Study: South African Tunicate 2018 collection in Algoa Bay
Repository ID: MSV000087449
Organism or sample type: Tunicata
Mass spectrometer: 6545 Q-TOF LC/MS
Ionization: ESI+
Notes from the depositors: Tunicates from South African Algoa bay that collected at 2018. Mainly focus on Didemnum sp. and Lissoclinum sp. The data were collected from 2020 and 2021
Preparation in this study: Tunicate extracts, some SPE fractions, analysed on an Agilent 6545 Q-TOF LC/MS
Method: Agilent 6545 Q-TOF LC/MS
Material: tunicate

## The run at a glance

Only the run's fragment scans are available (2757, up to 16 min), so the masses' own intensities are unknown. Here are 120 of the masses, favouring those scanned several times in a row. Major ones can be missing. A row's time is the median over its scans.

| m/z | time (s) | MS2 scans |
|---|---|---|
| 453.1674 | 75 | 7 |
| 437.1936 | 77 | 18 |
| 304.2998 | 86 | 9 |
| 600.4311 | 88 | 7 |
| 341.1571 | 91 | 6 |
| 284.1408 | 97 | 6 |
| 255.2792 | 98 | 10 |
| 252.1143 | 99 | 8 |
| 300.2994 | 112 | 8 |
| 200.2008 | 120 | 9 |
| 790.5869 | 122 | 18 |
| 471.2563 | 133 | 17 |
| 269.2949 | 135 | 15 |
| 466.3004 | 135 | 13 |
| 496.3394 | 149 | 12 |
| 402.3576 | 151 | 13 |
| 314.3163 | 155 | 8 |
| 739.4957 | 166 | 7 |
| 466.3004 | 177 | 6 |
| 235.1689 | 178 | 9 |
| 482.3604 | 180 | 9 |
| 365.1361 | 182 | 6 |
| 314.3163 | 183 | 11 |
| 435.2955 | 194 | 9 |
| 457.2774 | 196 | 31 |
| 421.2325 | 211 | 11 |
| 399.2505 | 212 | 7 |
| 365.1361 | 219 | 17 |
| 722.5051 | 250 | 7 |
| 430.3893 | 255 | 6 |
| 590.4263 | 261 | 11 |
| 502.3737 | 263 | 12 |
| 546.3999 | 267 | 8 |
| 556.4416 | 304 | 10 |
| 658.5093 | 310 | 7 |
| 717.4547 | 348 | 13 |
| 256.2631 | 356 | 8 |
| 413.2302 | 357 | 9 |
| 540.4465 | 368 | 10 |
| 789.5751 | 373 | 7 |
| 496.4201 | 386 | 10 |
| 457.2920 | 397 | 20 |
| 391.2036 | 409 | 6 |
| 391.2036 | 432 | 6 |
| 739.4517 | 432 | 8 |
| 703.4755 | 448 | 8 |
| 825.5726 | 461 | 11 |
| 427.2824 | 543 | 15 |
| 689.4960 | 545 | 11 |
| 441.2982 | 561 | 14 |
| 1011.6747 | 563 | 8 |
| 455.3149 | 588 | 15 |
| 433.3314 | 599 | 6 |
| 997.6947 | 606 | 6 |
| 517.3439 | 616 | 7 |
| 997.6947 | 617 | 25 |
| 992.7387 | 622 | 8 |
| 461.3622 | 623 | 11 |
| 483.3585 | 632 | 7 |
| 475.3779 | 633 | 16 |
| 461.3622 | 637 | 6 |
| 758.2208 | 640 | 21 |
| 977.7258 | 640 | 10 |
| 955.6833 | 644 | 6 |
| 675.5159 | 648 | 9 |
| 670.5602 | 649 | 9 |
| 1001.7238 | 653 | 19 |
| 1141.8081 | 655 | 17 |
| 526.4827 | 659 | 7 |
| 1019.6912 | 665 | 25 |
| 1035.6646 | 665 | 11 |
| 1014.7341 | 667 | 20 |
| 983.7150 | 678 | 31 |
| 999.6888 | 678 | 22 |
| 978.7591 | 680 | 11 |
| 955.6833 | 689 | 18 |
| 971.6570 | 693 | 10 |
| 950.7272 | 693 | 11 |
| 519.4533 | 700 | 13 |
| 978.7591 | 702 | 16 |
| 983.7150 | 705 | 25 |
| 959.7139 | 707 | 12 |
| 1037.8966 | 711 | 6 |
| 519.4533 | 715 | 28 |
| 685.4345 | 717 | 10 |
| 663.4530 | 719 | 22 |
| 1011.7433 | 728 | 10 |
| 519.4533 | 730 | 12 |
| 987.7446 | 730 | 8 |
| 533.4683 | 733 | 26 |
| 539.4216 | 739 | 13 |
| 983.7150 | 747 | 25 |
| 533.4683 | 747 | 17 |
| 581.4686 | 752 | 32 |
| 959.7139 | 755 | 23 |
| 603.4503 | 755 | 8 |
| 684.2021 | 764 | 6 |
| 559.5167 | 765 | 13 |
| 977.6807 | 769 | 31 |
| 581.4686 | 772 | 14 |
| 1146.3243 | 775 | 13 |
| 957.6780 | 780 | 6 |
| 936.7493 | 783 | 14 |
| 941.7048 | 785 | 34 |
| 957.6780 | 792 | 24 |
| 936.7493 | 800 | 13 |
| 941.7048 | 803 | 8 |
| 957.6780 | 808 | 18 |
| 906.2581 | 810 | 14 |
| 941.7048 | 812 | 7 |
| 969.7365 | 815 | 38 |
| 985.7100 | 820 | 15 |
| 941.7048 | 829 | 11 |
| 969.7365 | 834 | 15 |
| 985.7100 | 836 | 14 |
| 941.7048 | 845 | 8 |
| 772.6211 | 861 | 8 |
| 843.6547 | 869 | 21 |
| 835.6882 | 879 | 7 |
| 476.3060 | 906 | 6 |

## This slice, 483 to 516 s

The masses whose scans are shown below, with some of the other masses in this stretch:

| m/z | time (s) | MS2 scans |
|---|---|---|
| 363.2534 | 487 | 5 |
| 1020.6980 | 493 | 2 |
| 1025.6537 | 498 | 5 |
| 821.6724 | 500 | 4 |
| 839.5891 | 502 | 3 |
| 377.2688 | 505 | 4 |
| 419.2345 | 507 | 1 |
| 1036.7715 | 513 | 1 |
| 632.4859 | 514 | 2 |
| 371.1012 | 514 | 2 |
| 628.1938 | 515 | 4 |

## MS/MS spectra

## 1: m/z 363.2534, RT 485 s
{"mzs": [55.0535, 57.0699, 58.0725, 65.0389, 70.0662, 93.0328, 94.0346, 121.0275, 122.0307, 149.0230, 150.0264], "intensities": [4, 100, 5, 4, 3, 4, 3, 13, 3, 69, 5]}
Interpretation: [M+H]+ of C22H34O4; a weak lead is Diheptyl phthalate, CCCCCCCOC(=O)c1ccccc1C(=O)OCCCCCCC or something close to it. (p = 0.63). Likely class: Benzene and substituted derivatives.
Annotated peaks:
- 149.0230: C8H5O3+
- 121.0275: C7H5O2+
- 65.0389: C5H5+
- 57.0699: C4H9+

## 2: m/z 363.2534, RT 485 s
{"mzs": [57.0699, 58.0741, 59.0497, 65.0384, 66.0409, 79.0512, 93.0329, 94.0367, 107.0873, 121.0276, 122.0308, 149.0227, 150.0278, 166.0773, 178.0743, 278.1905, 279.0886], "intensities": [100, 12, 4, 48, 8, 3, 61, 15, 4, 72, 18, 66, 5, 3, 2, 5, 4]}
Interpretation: Likely formula C22H34O4 ([M+H]+, ion C22H35O4+). (p = 0.97). Likely class: Benzene and substituted derivatives.
Annotated peaks:
- 149.0227: C8H5O3+
- 121.0276: C7H5O2+
- 93.0329: C6H5O+
- 65.0384: C5H5+
- 59.0497: C3H7O+
- 57.0699: C4H9+
Ranked candidates for C22H34O4 [M+H]+:
- 24% Diisoheptyl phthalate, CC(C)CCCCOC(=O)c1ccccc1C(=O)OCCCCC(C)C
- 13% Diheptyl phthalate, CCCCCCCOC(=O)c1ccccc1C(=O)OCCCCCCC
- 63% not listed

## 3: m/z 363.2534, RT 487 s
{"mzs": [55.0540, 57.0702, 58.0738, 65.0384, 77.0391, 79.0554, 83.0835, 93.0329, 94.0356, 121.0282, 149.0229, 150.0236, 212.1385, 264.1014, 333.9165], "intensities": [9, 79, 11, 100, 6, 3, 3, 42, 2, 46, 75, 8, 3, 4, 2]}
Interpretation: Ion formula C22H35O4+; adduct and structure open. (p = 1.00). Likely class: Benzene and substituted derivatives.
Annotated peaks:
- 149.0229: C8H5O3+
- 121.0282: C7H5O2+
- 93.0329: C6H5O+
- 77.0391: C6H5+
- 65.0384: C5H5+
- 57.0702: C4H9+
- 55.0540: C4H7+

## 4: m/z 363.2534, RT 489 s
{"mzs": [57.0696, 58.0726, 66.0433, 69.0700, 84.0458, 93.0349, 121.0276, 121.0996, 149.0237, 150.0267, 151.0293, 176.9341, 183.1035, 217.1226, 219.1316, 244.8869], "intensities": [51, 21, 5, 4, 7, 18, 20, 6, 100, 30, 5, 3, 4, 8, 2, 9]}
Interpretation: Likely formula C22H34O4 ([M+H]+, ion C22H35O4+). (p = 0.95). Likely class: Benzene and substituted derivatives.
Annotated peaks:
- 217.1226: C14H17O2+ (loss of C8H18O2)
- 149.0237: C8H5O3+
- 121.0276: C7H5O2+
- 69.0700: C5H9+
- 57.0696: C4H9+
Ranked candidates for C22H34O4 [M+H]+:
- 26% Diisoheptyl phthalate, CC(C)CCCCOC(=O)c1ccccc1C(=O)OCCCCC(C)C
- 11% Diheptyl phthalate, CCCCCCCOC(=O)c1ccccc1C(=O)OCCCCCCC
- 7% 2-tetradecoxycarbonylbenzoic acid, CCCCCCCCCCCCCCOC(=O)c1ccccc1C(=O)O
- 56% not listed

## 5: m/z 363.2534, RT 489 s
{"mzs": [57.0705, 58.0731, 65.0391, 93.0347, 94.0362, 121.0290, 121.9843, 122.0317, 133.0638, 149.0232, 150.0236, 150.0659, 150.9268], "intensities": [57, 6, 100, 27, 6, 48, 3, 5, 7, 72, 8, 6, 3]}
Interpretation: [M+H]+ of C22H34O4; a weak lead is Diisoheptyl phthalate, CC(C)CCCCOC(=O)c1ccccc1C(=O)OCCCCC(C)C or something close to it. (p = 0.50). Likely class: Benzene and substituted derivatives.
Annotated peaks:
- 149.0232: C8H5O3+
- 133.0638: C9H9O+
- 121.0290: C7H5O2+
- 65.0391: C5H5+
- 57.0705: C4H9+
Ranked candidates for C22H34O4 [M+H]+:
- 24% Diisoheptyl phthalate, CC(C)CCCCOC(=O)c1ccccc1C(=O)OCCCCC(C)C
- 13% Diheptyl phthalate, CCCCCCCOC(=O)c1ccccc1C(=O)OCCCCCCC
- 63% not listed

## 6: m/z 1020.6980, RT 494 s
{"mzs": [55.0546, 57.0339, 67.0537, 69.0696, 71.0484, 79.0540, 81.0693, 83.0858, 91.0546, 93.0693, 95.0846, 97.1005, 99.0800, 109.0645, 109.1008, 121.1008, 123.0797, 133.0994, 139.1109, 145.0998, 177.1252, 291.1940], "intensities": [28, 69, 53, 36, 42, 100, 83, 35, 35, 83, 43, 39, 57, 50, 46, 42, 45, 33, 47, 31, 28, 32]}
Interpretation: Low-mass fragments fit 121.1008 C9H13+, 109.1008 C8H13+, 97.1005 C7H13+, 95.0846 C7H11+, 93.0693 C7H9+, 91.0546 C7H7+, 83.0858 C6H11+, 81.0693 C6H9+, 79.0540 C6H7+, 69.0696 C5H9+, 67.0537 C5H7+, 57.0339 C3H5O+, 55.0546 C4H7+. Possible markers: 91.0546 (benzyl or tropylium).

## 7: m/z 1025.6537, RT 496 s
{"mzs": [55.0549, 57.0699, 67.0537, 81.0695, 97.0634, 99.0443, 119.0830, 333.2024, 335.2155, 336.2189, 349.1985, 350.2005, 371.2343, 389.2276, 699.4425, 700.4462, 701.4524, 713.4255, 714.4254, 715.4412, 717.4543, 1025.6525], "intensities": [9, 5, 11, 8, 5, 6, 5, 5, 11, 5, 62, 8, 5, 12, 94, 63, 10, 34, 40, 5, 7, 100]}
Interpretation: Low-mass fragments fit 99.0443 C5H7O2+, 81.0695 C6H9+, 67.0537 C5H7+, 57.0699 C4H9+, 55.0549 C4H7+.

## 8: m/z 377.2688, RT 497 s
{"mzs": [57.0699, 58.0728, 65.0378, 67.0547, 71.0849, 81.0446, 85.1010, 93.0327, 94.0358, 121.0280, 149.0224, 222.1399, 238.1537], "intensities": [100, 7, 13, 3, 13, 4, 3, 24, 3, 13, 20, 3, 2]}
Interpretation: Ion formula C23H37O4+; adduct and structure open. (p = 0.98). Likely class: Benzene and substituted derivatives.
Annotated peaks:
- 149.0224: C8H5O3+
- 121.0280: C7H5O2+
- 93.0327: C6H5O+
- 71.0849: C5H11+
- 65.0378: C5H5+
- 57.0699: C4H9+

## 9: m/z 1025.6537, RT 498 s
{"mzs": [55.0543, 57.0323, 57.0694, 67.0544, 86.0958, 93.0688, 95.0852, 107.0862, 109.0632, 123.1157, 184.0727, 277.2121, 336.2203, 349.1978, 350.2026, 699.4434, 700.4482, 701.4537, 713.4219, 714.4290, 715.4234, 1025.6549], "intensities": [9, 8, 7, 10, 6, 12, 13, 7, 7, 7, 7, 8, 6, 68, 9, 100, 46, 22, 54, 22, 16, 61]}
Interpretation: Low-mass fragments fit 107.0862 C8H11+, 95.0852 C7H11+, 86.0958 C5H12N+, 67.0544 C5H7+, 57.0694 C4H9+, 55.0543 C4H7+.

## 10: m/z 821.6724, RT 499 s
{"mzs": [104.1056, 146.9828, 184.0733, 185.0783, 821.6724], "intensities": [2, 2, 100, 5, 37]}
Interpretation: Ion formula C45H94N2O8P+; adduct and structure open. (p = 0.98) Likely class: Glycerophospholipids.

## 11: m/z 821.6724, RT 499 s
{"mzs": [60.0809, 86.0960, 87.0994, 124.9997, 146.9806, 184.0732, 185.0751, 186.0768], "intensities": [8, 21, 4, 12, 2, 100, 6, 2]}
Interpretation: Tentative composition C45H94N2O8P+. (p = 0.79).
Annotated peaks:
- 124.9997: C2H6O4P+
- 86.0960: C5H12N+
- 60.0809: C3H10N+

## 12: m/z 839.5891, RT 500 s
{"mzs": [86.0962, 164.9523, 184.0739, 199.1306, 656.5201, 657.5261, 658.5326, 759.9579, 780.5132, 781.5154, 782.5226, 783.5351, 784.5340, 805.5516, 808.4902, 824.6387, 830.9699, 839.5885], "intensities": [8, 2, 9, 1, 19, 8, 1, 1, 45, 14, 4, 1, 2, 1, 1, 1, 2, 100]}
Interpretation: Tentatively the lipid PC 38:6;O (C46H80NO9P, [M+NH4]+). This ion alone may not settle the call. (p = 0.65).
Annotated peaks:
- 839.5885: precursor
- 780.5132: C43H75NO9P+ (loss of C3H9N)
- 656.5201: C34H75NO8P+ (loss of C12H9NO)
- 86.0962: C5H12N+

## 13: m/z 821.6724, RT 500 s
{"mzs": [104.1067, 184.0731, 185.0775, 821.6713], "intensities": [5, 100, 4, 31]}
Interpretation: Ion formula C45H94N2O8P+; adduct and structure open. (p = 0.98). Likely class: Glycerophospholipids.
Annotated peaks:
- 821.6713: precursor
- 104.1067: C5H14NO+

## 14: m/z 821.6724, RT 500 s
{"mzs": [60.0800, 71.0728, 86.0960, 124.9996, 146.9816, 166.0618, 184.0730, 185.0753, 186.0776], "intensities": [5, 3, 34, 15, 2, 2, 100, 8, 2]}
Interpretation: Tentative composition C45H94N2O8P+. (p = 0.79).
Annotated peaks:
- 124.9996: C2H6O4P+
- 86.0960: C5H12N+
- 60.0800: C3H10N+

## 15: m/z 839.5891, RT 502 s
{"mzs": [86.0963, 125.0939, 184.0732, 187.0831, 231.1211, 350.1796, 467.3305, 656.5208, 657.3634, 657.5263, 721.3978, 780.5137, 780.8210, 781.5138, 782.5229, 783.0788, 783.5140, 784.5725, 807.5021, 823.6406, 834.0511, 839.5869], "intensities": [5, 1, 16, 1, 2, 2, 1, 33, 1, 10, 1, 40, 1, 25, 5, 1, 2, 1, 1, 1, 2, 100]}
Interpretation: Tentatively the lipid PC 38:6;O (C46H80NO9P, [M+NH4]+). This ion alone may not settle the call. (p = 0.66).
Annotated peaks:
- 839.5869: precursor
- 782.5229: C42H75N2O9P+•
- 781.5138: C42H74N2O9P+ (loss of C4H10)
- 780.5137: C43H75NO9P+ (loss of C3H9N)
- 86.0963: C5H12N+

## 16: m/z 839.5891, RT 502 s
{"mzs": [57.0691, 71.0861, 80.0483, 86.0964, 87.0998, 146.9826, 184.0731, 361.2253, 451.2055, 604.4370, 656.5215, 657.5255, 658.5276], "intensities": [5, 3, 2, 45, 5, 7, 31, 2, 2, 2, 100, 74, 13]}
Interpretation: Tentatively the lipid PC 38:6;O (C46H80NO9P, [M+NH4]+). This ion alone may not settle the call. (p = 0.67).
Annotated peaks:
- 86.0964: C5H12N+
- 57.0691: C4H9+

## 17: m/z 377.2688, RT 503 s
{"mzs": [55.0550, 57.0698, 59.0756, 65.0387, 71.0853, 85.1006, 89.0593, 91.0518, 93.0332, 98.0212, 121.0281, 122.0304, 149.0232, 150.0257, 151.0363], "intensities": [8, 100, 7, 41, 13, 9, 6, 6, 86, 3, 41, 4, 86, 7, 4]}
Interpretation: Level 4: C23H37O4+.
Annotated peaks:
- 149.0232: C8H5O3+
- 121.0281: C7H5O2+
- 93.0332: C6H5O+
- 85.1006: C6H13+
- 71.0853: C5H11+
- 65.0387: C5H5+
- 57.0698: C4H9+
- 55.0550: C4H7+

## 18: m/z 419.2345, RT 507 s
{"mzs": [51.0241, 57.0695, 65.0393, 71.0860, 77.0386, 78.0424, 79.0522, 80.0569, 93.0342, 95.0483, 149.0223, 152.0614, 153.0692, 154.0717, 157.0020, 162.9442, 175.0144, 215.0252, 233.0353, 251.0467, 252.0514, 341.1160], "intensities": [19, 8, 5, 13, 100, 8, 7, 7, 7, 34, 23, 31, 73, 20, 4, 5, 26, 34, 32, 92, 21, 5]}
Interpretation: Likely formula C24H35O4P ([M+H]+, ion C24H36O4P+). (p = 0.97). Likely class: Organic phosphoric acids and derivatives.
Annotated peaks:
- 251.0467: C12H12O4P+ (loss of C12H24)
- 233.0353: C12H10O3P+ (loss of C12H26O)
- 175.0144: C6H8O4P+
- 153.0692: C12H9+
- 152.0614: C12H8+•
- 95.0483: C6H7O+
- 93.0342: C6H5O+
- 77.0386: C6H5+
- 71.0860: C5H11+
- 65.0393: C5H5+
- 57.0695: C4H9+
Ranked candidates for C24H35O4P [M+H]+:
- 42% dodecyl diphenyl phosphate, CCCCCCCCCCCCOP(=O)(Oc1ccccc1)Oc1ccccc1
- 20% 10-methylundecyl diphenyl phosphate, CC(C)CCCCCCCCCOP(=O)(Oc1ccccc1)Oc1ccccc1
- 4% diphenyl 2,6,8-trimethylnonan-4-yl phosphate, CC(C)CC(C)CC(CC(C)C)OP(=O)(Oc1ccccc1)Oc1ccccc1
- 4% 2-butyloctyl diphenyl phosphate, CCCCCCC(CCCC)COP(=O)(Oc1ccccc1)Oc1ccccc1
- 30% not listed

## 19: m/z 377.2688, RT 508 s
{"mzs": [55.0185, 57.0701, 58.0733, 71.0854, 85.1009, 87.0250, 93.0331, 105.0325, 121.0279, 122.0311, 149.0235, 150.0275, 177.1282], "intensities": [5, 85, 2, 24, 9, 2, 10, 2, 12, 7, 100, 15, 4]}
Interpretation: Ion formula C23H37O4+; adduct and structure open. (p = 0.98). Likely class: Benzene and substituted derivatives.
Annotated peaks:
- 177.1282: C12H17O+
- 149.0235: C8H5O3+
- 121.0279: C7H5O2+
- 93.0331: C6H5O+
- 85.1009: C6H13+
- 71.0854: C5H11+
- 57.0701: C4H9+
- 55.0185: C3H3O+

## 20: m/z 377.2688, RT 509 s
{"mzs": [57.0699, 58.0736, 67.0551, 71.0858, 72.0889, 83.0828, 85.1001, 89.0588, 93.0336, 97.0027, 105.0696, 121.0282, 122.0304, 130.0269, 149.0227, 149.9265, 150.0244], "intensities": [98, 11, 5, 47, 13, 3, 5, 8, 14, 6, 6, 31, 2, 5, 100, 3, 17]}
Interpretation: Likely formula C23H36O4 ([M+H]+, ion C23H37O4+). (p = 0.94). Likely class: Benzene and substituted derivatives.
Annotated peaks:
- 149.0227: C8H5O3+
- 121.0282: C7H5O2+
- 105.0696: C8H9+
- 93.0336: C6H5O+
- 71.0858: C5H11+
- 67.0551: C5H7+
- 57.0699: C4H9+
Ranked candidates for C23H36O4 [M+H]+:
- 12% CC(C)CCCCCOC(=O)c1ccccc1C(=O)OCCCCC(C)C (in silico)
- 88% not listed

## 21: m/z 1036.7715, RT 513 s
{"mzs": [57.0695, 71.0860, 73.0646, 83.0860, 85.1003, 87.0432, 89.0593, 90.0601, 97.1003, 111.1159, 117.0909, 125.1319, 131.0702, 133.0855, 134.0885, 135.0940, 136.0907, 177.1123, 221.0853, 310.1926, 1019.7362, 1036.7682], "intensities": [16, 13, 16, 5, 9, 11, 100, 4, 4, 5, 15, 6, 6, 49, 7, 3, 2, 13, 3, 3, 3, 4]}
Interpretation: Likely formula C52H106O18 ([M+NH4]+, ion C52H110NO18+). (p = 0.81).
Annotated peaks:
- 1036.7682: precursor
- 177.1123: C8H17O4+
- 133.0855: C6H13O3+
- 131.0702: C6H11O3+
- 125.1319: C9H17+
- 117.0909: C6H13O2+
- 111.1159: C8H15+
- 89.0593: C4H9O2+
- 87.0432: C4H7O2+
- 85.1003: C6H13+
- 83.0860: C6H11+
- 73.0646: C4H9O+
- 71.0860: C5H11+
- 57.0695: C4H9+
Ranked candidates for C52H106O18 [M+NH4]+:
- 48% CCCCCCCCCCCCCCCCCCOCCOCCOCCOCCOCCOCCOCCOCCOCCOCCOCCOCCOCCOCCOCCOCCOCCO
- 52% not listed

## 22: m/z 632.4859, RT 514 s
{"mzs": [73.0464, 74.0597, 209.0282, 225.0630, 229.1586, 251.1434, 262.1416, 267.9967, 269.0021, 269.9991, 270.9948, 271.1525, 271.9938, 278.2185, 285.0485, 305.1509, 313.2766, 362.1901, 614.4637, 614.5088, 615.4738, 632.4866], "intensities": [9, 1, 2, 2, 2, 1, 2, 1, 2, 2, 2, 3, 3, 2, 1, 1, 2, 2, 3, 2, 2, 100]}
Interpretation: Ion formula C36H67NNaO6+; adduct and structure open. This ion alone may not settle the call.

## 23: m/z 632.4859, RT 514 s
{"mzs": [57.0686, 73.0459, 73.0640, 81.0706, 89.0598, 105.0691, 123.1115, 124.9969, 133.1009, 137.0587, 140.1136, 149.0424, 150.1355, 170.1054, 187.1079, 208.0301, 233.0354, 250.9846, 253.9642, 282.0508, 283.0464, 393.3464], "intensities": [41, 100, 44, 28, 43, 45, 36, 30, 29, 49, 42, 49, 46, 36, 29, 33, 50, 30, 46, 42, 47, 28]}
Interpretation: Ion formula C36H67NNaO6+; adduct and structure open. This ion alone may not settle the call.

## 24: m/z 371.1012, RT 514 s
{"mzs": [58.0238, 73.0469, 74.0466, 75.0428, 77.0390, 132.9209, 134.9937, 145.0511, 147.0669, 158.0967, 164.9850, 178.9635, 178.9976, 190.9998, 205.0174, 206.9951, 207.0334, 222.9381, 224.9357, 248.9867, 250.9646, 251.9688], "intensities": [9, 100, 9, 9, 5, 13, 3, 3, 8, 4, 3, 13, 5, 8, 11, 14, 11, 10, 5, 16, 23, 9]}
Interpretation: Reads as siloxane background ion. (p = 0.95)

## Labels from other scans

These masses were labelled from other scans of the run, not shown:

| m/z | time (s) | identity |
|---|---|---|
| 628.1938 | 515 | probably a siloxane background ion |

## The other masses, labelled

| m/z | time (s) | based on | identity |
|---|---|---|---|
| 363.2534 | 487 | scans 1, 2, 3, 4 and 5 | tentatively Diheptyl phthalate or an isomer, C22H34O4 [M+H]+, usually a lab contaminant |
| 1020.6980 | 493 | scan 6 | unlabelled |
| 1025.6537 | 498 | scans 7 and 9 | unlabelled |
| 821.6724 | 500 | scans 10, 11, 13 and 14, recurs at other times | C45H94N2O8P+ (perhaps background, or a peak's tail) |
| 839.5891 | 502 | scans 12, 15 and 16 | tentatively PC 38:6;O, C46H80NO9P [M+NH4]+ |
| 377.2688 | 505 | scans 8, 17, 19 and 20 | probably C23H36O4 [M+H]+ |
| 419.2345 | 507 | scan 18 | probably C24H35O4P [M+H]+ |
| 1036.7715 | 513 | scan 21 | probably C52H106O18 [M+NH4]+ |
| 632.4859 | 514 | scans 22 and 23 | probably C36H67NNaO6+ |
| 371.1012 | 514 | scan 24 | probably a siloxane background ion |